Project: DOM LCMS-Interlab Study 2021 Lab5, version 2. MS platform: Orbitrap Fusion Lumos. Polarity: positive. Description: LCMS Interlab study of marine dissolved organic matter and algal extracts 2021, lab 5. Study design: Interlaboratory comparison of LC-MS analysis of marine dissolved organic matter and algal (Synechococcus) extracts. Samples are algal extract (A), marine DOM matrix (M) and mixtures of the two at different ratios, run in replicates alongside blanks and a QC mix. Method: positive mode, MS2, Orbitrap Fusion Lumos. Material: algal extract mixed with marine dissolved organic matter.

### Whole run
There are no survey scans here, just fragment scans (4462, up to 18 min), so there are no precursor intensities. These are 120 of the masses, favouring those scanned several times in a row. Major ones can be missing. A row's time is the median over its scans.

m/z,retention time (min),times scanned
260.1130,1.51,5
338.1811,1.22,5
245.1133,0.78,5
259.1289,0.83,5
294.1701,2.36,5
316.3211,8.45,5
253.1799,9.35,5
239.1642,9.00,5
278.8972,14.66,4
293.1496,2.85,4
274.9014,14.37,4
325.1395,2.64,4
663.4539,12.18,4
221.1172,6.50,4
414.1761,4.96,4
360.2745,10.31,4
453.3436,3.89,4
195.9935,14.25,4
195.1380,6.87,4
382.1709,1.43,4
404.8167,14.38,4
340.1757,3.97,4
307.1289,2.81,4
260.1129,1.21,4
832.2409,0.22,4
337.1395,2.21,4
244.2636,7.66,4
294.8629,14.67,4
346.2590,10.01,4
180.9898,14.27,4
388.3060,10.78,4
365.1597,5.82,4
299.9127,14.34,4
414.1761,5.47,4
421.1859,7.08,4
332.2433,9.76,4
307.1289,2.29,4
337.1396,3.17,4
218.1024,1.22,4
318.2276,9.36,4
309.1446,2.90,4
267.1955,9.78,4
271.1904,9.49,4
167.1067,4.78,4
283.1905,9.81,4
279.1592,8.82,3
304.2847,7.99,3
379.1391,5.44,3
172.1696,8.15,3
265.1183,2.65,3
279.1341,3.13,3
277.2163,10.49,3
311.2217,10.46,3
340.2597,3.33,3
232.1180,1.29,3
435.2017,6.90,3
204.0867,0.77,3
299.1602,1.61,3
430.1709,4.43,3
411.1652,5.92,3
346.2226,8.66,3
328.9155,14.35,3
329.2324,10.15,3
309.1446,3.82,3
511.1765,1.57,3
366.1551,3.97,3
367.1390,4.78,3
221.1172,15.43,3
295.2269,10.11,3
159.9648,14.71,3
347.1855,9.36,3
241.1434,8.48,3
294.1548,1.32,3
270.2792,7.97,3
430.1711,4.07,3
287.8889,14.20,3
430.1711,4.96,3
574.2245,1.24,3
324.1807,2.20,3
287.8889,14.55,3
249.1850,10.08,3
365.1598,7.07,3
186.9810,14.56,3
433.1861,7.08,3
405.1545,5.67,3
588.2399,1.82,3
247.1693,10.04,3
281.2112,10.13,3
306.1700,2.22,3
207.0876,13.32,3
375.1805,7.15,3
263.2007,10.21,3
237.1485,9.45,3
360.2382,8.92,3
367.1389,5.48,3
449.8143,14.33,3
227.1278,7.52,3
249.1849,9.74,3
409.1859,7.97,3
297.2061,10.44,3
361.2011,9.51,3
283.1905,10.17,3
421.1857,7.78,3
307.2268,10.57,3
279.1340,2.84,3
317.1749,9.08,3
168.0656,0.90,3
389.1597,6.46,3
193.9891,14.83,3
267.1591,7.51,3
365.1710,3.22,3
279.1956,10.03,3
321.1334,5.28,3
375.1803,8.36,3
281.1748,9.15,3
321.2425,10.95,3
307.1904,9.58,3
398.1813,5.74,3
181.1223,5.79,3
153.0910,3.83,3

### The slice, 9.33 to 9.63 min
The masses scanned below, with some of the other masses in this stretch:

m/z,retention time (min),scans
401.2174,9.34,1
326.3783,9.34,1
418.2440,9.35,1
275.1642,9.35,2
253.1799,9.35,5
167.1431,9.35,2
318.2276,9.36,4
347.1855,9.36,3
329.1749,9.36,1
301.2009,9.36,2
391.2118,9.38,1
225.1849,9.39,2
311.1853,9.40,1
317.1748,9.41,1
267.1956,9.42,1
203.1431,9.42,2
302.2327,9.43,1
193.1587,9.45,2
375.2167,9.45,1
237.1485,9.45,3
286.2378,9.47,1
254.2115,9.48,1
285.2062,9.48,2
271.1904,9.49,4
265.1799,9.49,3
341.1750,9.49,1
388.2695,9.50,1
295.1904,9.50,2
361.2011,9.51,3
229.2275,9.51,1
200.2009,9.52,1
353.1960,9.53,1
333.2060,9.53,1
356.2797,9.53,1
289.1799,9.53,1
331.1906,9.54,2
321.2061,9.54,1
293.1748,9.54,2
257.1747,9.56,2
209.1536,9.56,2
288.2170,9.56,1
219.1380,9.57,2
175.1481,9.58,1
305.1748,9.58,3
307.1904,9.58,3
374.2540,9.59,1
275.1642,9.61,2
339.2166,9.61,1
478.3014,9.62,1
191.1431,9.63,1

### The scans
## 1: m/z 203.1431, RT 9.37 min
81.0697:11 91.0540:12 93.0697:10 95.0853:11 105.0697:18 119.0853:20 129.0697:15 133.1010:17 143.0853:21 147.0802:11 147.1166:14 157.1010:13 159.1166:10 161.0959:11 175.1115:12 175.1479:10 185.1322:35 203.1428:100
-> Composition C14H19O+; not identified further. Confidence 1.00.
Annotated peaks: 81.0697 = C6H9+; 91.0540 = C7H7+; 93.0697 = C7H9+; 95.0853 = C7H11+; 105.0697 = C8H9+ (C6H10O lost); 119.0853 = C9H11+ (C5H8O lost); 129.0697 = C10H9+ (C4H10O lost); 133.1010 = C10H13+ (C4H6O lost); 143.0853 = C11H11+ (C3H8O lost); 147.0802 = C10H11O+ (C4H8 lost); 147.1166 = C11H15+ (C3H4O lost); 157.1010 = C12H13+ (C2H6O lost); 159.1166 = C12H15+ (C2H4O lost); 161.0959 = C11H13O+ (C3H6 lost); 175.1115 = C12H15O+ (C2H4 lost); 175.1479 = C13H19+ (CO lost); 185.1322 = C14H17+ (H2O lost); 203.1428 = C14H19O+ (precursor)

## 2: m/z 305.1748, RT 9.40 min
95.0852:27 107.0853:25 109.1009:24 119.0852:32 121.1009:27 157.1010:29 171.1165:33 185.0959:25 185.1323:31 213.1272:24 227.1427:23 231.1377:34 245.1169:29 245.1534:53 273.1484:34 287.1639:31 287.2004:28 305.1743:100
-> Composition C18H25O4+; not identified further. Confidence 1.00.
Annotated peaks: 95.0852 = C7H11+; 107.0853 = C8H11+; 109.1009 = C8H13+; 119.0852 = C9H11+; 121.1009 = C9H13+; 157.1010 = C12H13+; 171.1165 = C13H15+; 185.0959 = C13H13O+; 185.1323 = C14H17+; 213.1272 = C15H17O+ (C3H8O3 lost); 227.1427 = C16H19O+ (C2H6O3 lost); 231.1377 = C15H19O2+ (C3H6O2 lost); 245.1169 = C15H17O3+ (C3H8O lost); 245.1534 = C16H21O2+ (C2H4O2 lost); 273.1484 = C17H21O3+ (CH4O lost); 287.1639 = C18H23O3+ (H2O lost); 305.1743 = C18H25O4+ (precursor)

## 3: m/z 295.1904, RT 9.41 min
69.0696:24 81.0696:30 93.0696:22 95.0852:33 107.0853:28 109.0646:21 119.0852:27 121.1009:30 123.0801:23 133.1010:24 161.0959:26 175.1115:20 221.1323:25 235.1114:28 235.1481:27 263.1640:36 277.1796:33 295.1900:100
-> Composition C17H27O4+; not identified further. Confidence 0.99.
Annotated peaks: 69.0696 = C5H9+; 81.0696 = C6H9+; 93.0696 = C7H9+; 95.0852 = C7H11+; 107.0853 = C8H11+; 109.0646 = C7H9O+; 119.0852 = C9H11+; 121.1009 = C9H13+; 123.0801 = C8H11O+; 133.1010 = C10H13+; 161.0959 = C11H13O+; 175.1115 = C12H15O+; 263.1640 = C16H23O3+ (CH4O lost); 277.1796 = C17H25O3+ (H2O lost); 295.1900 = C17H27O4+ (precursor)

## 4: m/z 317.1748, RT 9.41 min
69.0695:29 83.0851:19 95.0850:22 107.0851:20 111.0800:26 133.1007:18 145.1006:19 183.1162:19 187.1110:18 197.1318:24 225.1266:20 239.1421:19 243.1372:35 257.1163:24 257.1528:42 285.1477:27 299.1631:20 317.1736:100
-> Composition C19H25O4+; not identified further. Confidence 0.99.
Annotated peaks: 69.0695 = C5H9+; 83.0851 = C6H11+; 95.0850 = C7H11+; 107.0851 = C8H11+; 111.0800 = C7H11O+; 133.1007 = C10H13+; 145.1006 = C11H13+; 183.1162 = C14H15+; 187.1110 = C13H15O+; 197.1318 = C15H17+; 225.1266 = C16H17O+ (C3H8O3 lost); 239.1421 = C17H19O+ (C2H6O3 lost); 243.1372 = C16H19O2+ (C3H6O2 lost); 257.1163 = C16H17O3+ (C3H8O lost); 257.1528 = C17H21O2+ (C2H4O2 lost); 285.1477 = C18H21O3+ (CH4O lost); 299.1631 = C19H23O3+ (H2O lost); 317.1736 = C19H25O4+ (precursor)

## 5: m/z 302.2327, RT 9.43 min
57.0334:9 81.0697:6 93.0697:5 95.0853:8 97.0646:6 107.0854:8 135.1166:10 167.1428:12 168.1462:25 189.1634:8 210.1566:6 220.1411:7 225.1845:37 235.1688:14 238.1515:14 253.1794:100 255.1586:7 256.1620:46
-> C16H32NO4+; most likely C16H28O4 as [M+NH4]+. No structure assigned. Confidence 0.98.
Annotated peaks: 57.0334 = C3H5O+; 81.0697 = C6H9+; 93.0697 = C7H9+; 95.0853 = C7H11+; 97.0646 = C6H9O+; 107.0854 = C8H11+; 135.1166 = C10H15+; 167.1428 = C11H19O+; 189.1634 = C14H21+; 225.1845 = C14H25O2+ (C2H7NO2 lost); 235.1688 = C15H23O2+; 253.1794 = C15H25O3+

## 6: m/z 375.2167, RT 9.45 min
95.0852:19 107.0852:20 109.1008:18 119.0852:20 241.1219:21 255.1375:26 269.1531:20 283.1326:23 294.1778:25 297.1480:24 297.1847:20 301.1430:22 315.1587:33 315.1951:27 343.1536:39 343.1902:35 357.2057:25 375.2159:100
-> Composition C22H31O5+; not identified further. Confidence 1.00.
Annotated peaks: 95.0852 = C7H11+; 107.0852 = C8H11+; 109.1008 = C8H13+; 119.0852 = C9H11+; 241.1219 = C16H17O2+; 255.1375 = C17H19O2+; 269.1531 = C18H21O2+; 297.1480 = C19H21O3+; 297.1847 = C20H25O2+ (C2H6O3 lost); 301.1430 = C18H21O4+ (C4H10O lost); 315.1587 = C19H23O4+ (C3H8O lost); 315.1951 = C20H27O3+ (C2H4O2 lost); 343.1902 = C21H27O4+ (CH4O lost); 357.2057 = C22H29O4+ (H2O lost); 375.2159 = C22H31O5+ (precursor)

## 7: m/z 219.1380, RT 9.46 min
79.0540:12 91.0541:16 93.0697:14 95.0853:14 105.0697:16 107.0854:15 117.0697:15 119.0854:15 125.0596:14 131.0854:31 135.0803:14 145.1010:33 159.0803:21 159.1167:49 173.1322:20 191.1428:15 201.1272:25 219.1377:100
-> Composition C14H19O2+; not identified further. Confidence 0.99.
Annotated peaks: 79.0540 = C6H7+; 91.0541 = C7H7+; 93.0697 = C7H9+; 95.0853 = C7H11+; 105.0697 = C8H9+; 107.0854 = C8H11+; 117.0697 = C9H9+; 119.0854 = C9H11+; 125.0596 = C7H9O2+ (C7H10 lost); 131.0854 = C10H11+ (C4H8O2 lost); 135.0803 = C9H11O+ (C5H8O lost); 145.1010 = C11H13+ (C3H6O2 lost); 159.0803 = C11H11O+ (C3H8O lost); 159.1167 = C12H15+ (C2H4O2 lost); 173.1322 = C13H17+ (CH2O2 lost); 191.1428 = C13H19O+ (CO lost); 201.1272 = C14H17O+ (H2O lost); 219.1377 = C14H19O2+ (precursor)

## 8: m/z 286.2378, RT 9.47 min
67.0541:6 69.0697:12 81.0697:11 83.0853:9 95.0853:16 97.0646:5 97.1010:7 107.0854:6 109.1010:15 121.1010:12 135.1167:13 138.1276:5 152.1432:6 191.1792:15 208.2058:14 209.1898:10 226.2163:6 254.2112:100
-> C16H32NO3+; most likely C16H31NO3 as [M+H]+. No structure assigned. Confidence 0.98.
Annotated peaks: 67.0541 = C5H7+; 69.0697 = C5H9+; 81.0697 = C6H9+; 83.0853 = C6H11+; 95.0853 = C7H11+; 97.0646 = C6H9O+; 97.1010 = C7H13+; 107.0854 = C8H11+; 109.1010 = C8H13+; 121.1010 = C9H13+; 135.1167 = C10H15+; 138.1276 = C9H16N+; 152.1432 = C10H18N+; 191.1792 = C14H23+; 208.2058 = C14H26N+ (C2H6O3 lost); 209.1898 = C14H25O+ (C2H7NO2 lost); 226.2163 = C14H28NO+ (C2H4O2 lost); 254.2112 = C15H28NO2+ (CH4O lost)

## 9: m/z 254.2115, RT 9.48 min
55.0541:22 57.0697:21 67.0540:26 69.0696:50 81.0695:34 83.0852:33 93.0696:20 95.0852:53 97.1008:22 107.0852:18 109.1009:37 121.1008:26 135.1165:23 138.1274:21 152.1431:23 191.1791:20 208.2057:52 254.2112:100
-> Composition C15H28NO2+; not identified further. Confidence 0.99.
Annotated peaks: 55.0541 = C4H7+; 57.0697 = C4H9+; 67.0540 = C5H7+; 69.0696 = C5H9+; 81.0695 = C6H9+; 83.0852 = C6H11+; 93.0696 = C7H9+; 95.0852 = C7H11+; 97.1008 = C7H13+; 107.0852 = C8H11+; 109.1009 = C8H13+; 121.1008 = C9H13+; 135.1165 = C10H15+; 138.1274 = C9H16N+; 152.1431 = C10H18N+; 191.1791 = C14H23+ (CH5NO2 lost); 208.2057 = C14H26N+ (CH2O2 lost); 254.2112 = C15H28NO2+ (precursor)

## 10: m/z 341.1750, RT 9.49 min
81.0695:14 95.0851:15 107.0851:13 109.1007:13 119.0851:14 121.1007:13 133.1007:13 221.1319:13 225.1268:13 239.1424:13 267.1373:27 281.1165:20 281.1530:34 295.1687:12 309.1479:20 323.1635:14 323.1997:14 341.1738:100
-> Composition C21H25O4+; not identified further. Confidence 1.00.
Annotated peaks: 81.0695 = C6H9+; 95.0851 = C7H11+; 107.0851 = C8H11+; 109.1007 = C8H13+; 119.0851 = C9H11+; 121.1007 = C9H13+; 133.1007 = C10H13+; 221.1319 = C17H17+; 225.1268 = C16H17O+; 239.1424 = C17H19O+; 267.1373 = C18H19O2+ (C3H6O2 lost); 281.1165 = C18H17O3+ (C3H8O lost); 281.1530 = C19H21O2+ (C2H4O2 lost); 295.1687 = C20H23O2+ (CH2O2 lost); 309.1479 = C20H21O3+ (CH4O lost); 323.1635 = C21H23O3+ (H2O lost); 341.1738 = C21H25O4+ (precursor)

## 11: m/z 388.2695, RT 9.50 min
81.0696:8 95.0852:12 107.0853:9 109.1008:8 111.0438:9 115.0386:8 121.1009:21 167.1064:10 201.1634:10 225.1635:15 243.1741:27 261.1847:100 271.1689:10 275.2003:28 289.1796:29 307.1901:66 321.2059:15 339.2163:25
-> C20H38NO6+; most likely C20H34O6 as [M+NH4]+. No structure assigned. Confidence 0.98.
Annotated peaks: 81.0696 = C6H9+; 95.0852 = C7H11+; 107.0853 = C8H11+; 109.1008 = C8H13+; 111.0438 = C6H7O2+; 115.0386 = C5H7O3+; 121.1009 = C9H13+; 167.1064 = C10H15O2+; 201.1634 = C15H21+; 225.1635 = C17H21+; 243.1741 = C17H23O+; 261.1847 = C17H25O2+; 271.1689 = C18H23O2+; 275.2003 = C18H27O2+; 289.1796 = C18H25O3+; 307.1901 = C18H27O4+; 321.2059 = C19H29O4+; 339.2163 = C19H31O5+

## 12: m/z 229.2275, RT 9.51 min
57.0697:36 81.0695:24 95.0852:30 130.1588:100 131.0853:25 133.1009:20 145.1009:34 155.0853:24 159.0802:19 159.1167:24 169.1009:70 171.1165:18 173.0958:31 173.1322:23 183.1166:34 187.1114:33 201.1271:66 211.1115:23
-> Composition C13H29N2O+; not identified further. A better scan would help confirm this.

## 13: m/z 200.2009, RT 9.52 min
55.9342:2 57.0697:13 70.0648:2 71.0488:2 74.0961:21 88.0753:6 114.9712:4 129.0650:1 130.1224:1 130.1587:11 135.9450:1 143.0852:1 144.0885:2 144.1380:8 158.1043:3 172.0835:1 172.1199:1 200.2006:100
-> C12H26NO+; most likely C12H25NO as [M+H]+. No structure assigned. Confidence 0.99.
Annotated peaks: 57.0697 = C4H9+; 70.0648 = C4H8N+; 71.0488 = C4H7O+; 74.0961 = C4H12N+; 88.0753 = C4H10NO+; 130.1224 = C7H16NO+ (C5H10 lost); 130.1587 = C8H20N+ (C4H6O lost); 144.1380 = C8H18NO+ (C4H8 lost); 200.2006 = C12H26NO+ (precursor)
Structure candidates for C12H25NO [M+H]+, most likely first: N,N-dibutylbutanamide, CCCCN(CCCC)C(=O)CCC (0.23); something else (0.77)

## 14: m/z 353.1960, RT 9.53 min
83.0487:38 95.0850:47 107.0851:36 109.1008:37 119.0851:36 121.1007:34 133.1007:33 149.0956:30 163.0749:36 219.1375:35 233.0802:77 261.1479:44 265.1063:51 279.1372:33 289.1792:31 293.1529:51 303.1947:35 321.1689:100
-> C19H29O6+; most likely C19H28O6 as [M+H]+. No structure assigned. Confidence 0.86.
Annotated peaks: 83.0487 = C5H7O+; 95.0850 = C7H11+; 107.0851 = C8H11+; 109.1008 = C8H13+; 119.0851 = C9H11+; 121.1007 = C9H13+; 133.1007 = C10H13+; 149.0956 = C10H13O+; 163.0749 = C10H11O2+; 219.1375 = C14H19O2+; 261.1479 = C16H21O3+ (C3H8O3 lost); 265.1063 = C14H17O5+ (C5H12O lost); 289.1792 = C18H25O3+ (CH2O2 + H2O lost); 321.1689 = C18H25O5+ (CH4O lost)

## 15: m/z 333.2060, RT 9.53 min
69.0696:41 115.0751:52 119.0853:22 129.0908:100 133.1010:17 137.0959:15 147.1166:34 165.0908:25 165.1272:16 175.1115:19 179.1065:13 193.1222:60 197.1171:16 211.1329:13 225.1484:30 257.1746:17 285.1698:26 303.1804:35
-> C20H29O4+; most likely C20H28O4 as [M+H]+. No structure assigned. Confidence 0.78.
Annotated peaks: 69.0696 = C5H9+; 115.0751 = C6H11O2+; 119.0853 = C9H11+; 129.0908 = C7H13O2+; 133.1010 = C10H13+; 137.0959 = C9H13O+; 147.1166 = C11H15+; 165.0908 = C10H13O2+; 165.1272 = C11H17O+; 175.1115 = C12H15O+; 179.1065 = C11H15O2+; 193.1222 = C12H17O2+; 197.1171 = C11H17O3+; 211.1329 = C12H19O3+; 225.1484 = C13H21O3+; 257.1746 = C14H25O4+ (C6H4 lost)

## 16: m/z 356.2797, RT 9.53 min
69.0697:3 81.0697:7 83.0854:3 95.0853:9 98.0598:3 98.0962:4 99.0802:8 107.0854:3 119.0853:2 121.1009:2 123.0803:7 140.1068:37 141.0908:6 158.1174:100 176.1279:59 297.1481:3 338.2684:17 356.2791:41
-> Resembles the [M+H]+ spectrum of a known compound (CC(C)CC1NC(=O)CCCCCCCC(C)OC(=O)CC1O, m/z 328.2482); the precursor differs by +C2H4. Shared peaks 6, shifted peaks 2. So [M+H]+ of C20H37NO4. The scaffold is a hypothesis.
Annotated peaks: 107.0854 = C8H11+; 123.0803 = C8H11O+; 140.1068 = C8H14NO+; 158.1174 = C8H16NO2+; 176.1279 = C8H18NO3+; 338.2684 = C20H36NO3+ (H2O lost); 356.2791 = C20H38NO4+ (precursor)

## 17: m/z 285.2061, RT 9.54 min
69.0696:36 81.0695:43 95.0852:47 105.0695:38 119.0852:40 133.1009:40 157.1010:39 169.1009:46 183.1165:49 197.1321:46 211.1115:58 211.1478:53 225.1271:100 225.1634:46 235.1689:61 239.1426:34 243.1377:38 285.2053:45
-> Comes out with scan 5, and the two masses fit one molecule, C16H28O4, as [M+NH4]+ there and [M+H]+ here. The ion is then C16H29O4+.
Annotated peaks: 69.0696 = C5H9+; 81.0695 = C6H9+; 95.0852 = C7H11+; 105.0695 = C8H9+; 119.0852 = C9H11+; 133.1009 = C10H13+; 169.1009 = C13H13+; 183.1165 = C14H15+; 197.1321 = C15H17+; 235.1689 = C15H23O2+; 285.2053 = C16H29O4+ (precursor)

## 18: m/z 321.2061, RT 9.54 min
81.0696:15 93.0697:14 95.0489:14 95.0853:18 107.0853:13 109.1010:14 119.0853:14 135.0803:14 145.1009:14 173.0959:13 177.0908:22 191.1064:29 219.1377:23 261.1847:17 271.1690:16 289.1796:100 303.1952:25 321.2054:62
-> Composition C19H29O4+; not identified further. Confidence 1.00.
Annotated peaks: 81.0696 = C6H9+; 93.0697 = C7H9+; 95.0489 = C6H7O+; 95.0853 = C7H11+; 107.0853 = C8H11+; 109.1010 = C8H13+; 119.0853 = C9H11+; 135.0803 = C9H11O+; 145.1009 = C11H13+; 173.0959 = C12H13O+; 177.0908 = C11H13O2+; 191.1064 = C12H15O2+; 219.1377 = C14H19O2+; 261.1847 = C17H25O2+ (C2H4O2 lost); 271.1690 = C18H23O2+; 289.1796 = C18H25O3+ (CH4O lost); 303.1952 = C19H27O3+ (H2O lost); 321.2054 = C19H29O4+ (precursor)

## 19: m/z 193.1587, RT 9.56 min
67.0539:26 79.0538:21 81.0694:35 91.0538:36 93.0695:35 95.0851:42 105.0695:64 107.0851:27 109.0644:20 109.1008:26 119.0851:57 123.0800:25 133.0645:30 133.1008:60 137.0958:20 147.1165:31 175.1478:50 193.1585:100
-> Composition C13H21O+; not identified further. Confidence 1.00.
Annotated peaks: 67.0539 = C5H7+; 79.0538 = C6H7+; 81.0694 = C6H9+; 91.0538 = C7H7+; 93.0695 = C7H9+; 95.0851 = C7H11+ (C6H10O lost); 105.0695 = C8H9+ (C5H12O lost); 107.0851 = C8H11+ (C5H10O lost); 109.0644 = C7H9O+ (C6H12 lost); 109.1008 = C8H13+ (C5H8O lost); 119.0851 = C9H11+ (C4H10O lost); 123.0800 = C8H11O+ (C5H10 lost); 133.1008 = C10H13+ (C3H8O lost); 137.0958 = C9H13O+ (C4H8 lost); 147.1165 = C11H15+ (C2H6O lost); 175.1478 = C13H19+ (H2O lost); 193.1585 = C13H21O+ (precursor)

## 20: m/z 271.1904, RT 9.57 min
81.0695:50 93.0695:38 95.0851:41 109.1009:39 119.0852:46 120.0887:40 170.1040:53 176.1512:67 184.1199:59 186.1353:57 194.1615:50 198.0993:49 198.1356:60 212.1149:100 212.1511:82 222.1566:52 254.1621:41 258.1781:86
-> Composition C15H27O4+; not identified further. A better scan would help confirm this. Some main peaks are unassigned, so the spectrum may be mixed.

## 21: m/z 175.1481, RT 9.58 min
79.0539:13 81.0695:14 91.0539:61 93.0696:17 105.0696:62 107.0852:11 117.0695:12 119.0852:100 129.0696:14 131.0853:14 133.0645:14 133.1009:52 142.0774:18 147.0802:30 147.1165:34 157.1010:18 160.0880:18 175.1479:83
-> Composition C13H19+; not identified further. Confidence 0.99.
Annotated peaks: 79.0539 = C6H7+ (C7H12 lost); 81.0695 = C6H9+ (C7H10 lost); 91.0539 = C7H7+ (C6H12 lost); 93.0696 = C7H9+ (C6H10 lost); 105.0696 = C8H9+ (C5H10 lost); 107.0852 = C8H11+ (C5H8 lost); 117.0695 = C9H9+ (C4H10 lost); 119.0852 = C9H11+ (C4H8 lost); 131.0853 = C10H11+ (C3H8 lost); 133.1009 = C10H13+ (C3H6 lost); 147.1165 = C11H15+ (C2H4 lost); 175.1479 = C13H19+ (precursor)

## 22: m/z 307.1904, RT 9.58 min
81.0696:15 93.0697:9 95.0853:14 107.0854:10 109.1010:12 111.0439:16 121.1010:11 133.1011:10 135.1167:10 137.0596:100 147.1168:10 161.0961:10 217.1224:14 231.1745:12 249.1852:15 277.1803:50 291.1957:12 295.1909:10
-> Composition C18H27O4+; not identified further. Confidence 0.97.
Annotated peaks: 81.0696 = C6H9+; 93.0697 = C7H9+; 95.0853 = C7H11+; 107.0854 = C8H11+; 109.1010 = C8H13+; 111.0439 = C6H7O2+; 121.1010 = C9H13+; 133.1011 = C10H13+; 135.1167 = C10H15+; 137.0596 = C8H9O2+; 147.1168 = C11H15+; 161.0961 = C11H13O+; 217.1224 = C14H17O2+ (C4H10O2 lost); 231.1745 = C16H23O+ (C2H4O3 lost); 249.1852 = C16H25O2+ (C2H2O2 lost)

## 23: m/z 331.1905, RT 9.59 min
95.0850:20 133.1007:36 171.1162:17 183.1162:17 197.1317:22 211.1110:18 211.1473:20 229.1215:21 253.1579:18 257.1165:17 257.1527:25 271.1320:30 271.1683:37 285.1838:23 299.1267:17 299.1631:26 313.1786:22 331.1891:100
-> Composition C20H27O4+; not identified further. Confidence 1.00.
Annotated peaks: 95.0850 = C7H11+; 133.1007 = C10H13+; 171.1162 = C13H15+; 183.1162 = C14H15+; 197.1317 = C15H17+; 211.1110 = C15H15O+; 211.1473 = C16H19+; 229.1215 = C15H17O2+; 253.1579 = C18H21O+ (C2H6O3 lost); 257.1165 = C16H17O3+ (C4H10O lost); 257.1527 = C17H21O2+ (C3H6O2 lost); 271.1320 = C17H19O3+ (C3H8O lost); 271.1683 = C18H23O2+ (C2H4O2 lost); 285.1838 = C19H25O2+ (CH2O2 lost); 299.1631 = C19H23O3+ (CH4O lost); 313.1786 = C20H25O3+ (H2O lost); 331.1891 = C20H27O4+ (precursor)

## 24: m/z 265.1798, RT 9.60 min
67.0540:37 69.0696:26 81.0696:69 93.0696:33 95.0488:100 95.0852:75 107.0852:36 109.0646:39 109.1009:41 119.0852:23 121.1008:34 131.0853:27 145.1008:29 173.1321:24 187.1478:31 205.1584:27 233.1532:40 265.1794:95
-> Composition C16H25O3+; not identified further. Confidence 1.00.
Annotated peaks: 67.0540 = C5H7+; 69.0696 = C5H9+; 81.0696 = C6H9+; 93.0696 = C7H9+; 95.0488 = C6H7O+; 95.0852 = C7H11+; 107.0852 = C8H11+; 109.0646 = C7H9O+; 109.1009 = C8H13+; 119.0852 = C9H11+; 121.1008 = C9H13+; 131.0853 = C10H11+; 145.1008 = C11H13+; 173.1321 = C13H17+ (C3H8O3 lost); 187.1478 = C14H19+ (C2H6O3 lost); 205.1584 = C14H21O+ (C2H4O2 lost); 233.1532 = C15H21O2+ (CH4O lost); 265.1794 = C16H25O3+ (precursor)

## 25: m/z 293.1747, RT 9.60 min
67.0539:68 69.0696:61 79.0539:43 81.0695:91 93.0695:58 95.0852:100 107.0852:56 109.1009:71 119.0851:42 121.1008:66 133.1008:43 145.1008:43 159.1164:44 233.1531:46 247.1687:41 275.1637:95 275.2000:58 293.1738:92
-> Composition C17H25O4+; not identified further. A better scan would help confirm this. Confidence 0.98.
Annotated peaks: 67.0539 = C5H7+; 69.0696 = C5H9+; 79.0539 = C6H7+; 81.0695 = C6H9+; 93.0695 = C7H9+; 95.0852 = C7H11+; 107.0852 = C8H11+; 109.1009 = C8H13+; 119.0851 = C9H11+; 121.1008 = C9H13+; 133.1008 = C10H13+; 145.1008 = C11H13+; 159.1164 = C12H15+; 233.1531 = C15H21O2+ (C2H4O2 lost); 247.1687 = C16H23O2+ (CH2O2 lost); 275.1637 = C17H23O3+ (H2O lost); 293.1738 = C17H25O4+ (precursor)

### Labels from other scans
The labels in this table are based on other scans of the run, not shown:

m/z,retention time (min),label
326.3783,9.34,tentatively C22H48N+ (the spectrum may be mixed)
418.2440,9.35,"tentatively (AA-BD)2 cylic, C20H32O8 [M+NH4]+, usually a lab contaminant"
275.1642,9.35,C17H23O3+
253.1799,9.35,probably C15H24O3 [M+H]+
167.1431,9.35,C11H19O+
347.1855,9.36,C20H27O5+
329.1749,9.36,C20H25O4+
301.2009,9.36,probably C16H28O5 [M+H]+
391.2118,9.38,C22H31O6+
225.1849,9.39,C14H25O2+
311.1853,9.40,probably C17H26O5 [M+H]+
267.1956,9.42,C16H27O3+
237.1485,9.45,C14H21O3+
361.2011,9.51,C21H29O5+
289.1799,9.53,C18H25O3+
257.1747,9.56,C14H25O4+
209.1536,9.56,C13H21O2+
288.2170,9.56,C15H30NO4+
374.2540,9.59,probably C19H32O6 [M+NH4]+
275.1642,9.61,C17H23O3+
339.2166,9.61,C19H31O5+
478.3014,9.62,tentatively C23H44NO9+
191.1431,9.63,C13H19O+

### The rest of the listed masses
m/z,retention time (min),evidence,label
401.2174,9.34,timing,"probably [M+H]+ of the molecule that gives 418.2440 (tentatively (AA-BD)2 cylic), usually a lab contaminant"
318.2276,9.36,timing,probably [M+NH4]+ of the molecule that gives 301.2009 (C16H28O5)
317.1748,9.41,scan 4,C19H25O4+
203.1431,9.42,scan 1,C14H19O+
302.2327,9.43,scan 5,probably C16H28O4 [M+NH4]+
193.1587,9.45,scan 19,C13H21O+
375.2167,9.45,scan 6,C22H31O5+
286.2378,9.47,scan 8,probably C16H31NO3 [M+H]+
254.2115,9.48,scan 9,C15H28NO2+
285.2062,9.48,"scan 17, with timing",probably [M+H]+ of the molecule that gives 302.2327 (C16H28O4)
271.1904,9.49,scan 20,probably C15H27O4+ (the spectrum may be mixed)
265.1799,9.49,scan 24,C16H25O3+
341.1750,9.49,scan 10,C21H25O4+
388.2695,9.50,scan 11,probably C20H34O6 [M+NH4]+
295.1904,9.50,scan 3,C17H27O4+
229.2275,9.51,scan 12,probably C13H29N2O+
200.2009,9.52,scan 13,probably C12H25NO [M+H]+
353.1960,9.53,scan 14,probably C19H28O6 [M+H]+
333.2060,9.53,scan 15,probably C20H28O4 [M+H]+
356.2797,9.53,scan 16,probably C20H37NO4 [M+H]+
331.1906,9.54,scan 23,C20H27O4+
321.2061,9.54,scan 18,C19H29O4+
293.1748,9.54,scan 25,probably C17H25O4+
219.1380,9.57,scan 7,C14H19O2+
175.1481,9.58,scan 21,C13H19+
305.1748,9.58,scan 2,C18H25O4+
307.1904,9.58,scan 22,C18H27O4+

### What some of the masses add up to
- At 9.35 min, 2 masses probably come from one molecule, tentatively (AA-BD)2 cylic (C20H32O8), usually a lab contaminant: 418.2440 [M+NH4]+ and 401.2174 [M+H]+.
- At 9.36 min, 2 masses probably come from one molecule, C16H28O5: 301.2009 [M+H]+ and 318.2276 [M+NH4]+.
- At 9.43 min, 2 masses probably come from one molecule, C16H28O4: 302.2327 [M+NH4]+ and 285.2062 [M+H]+.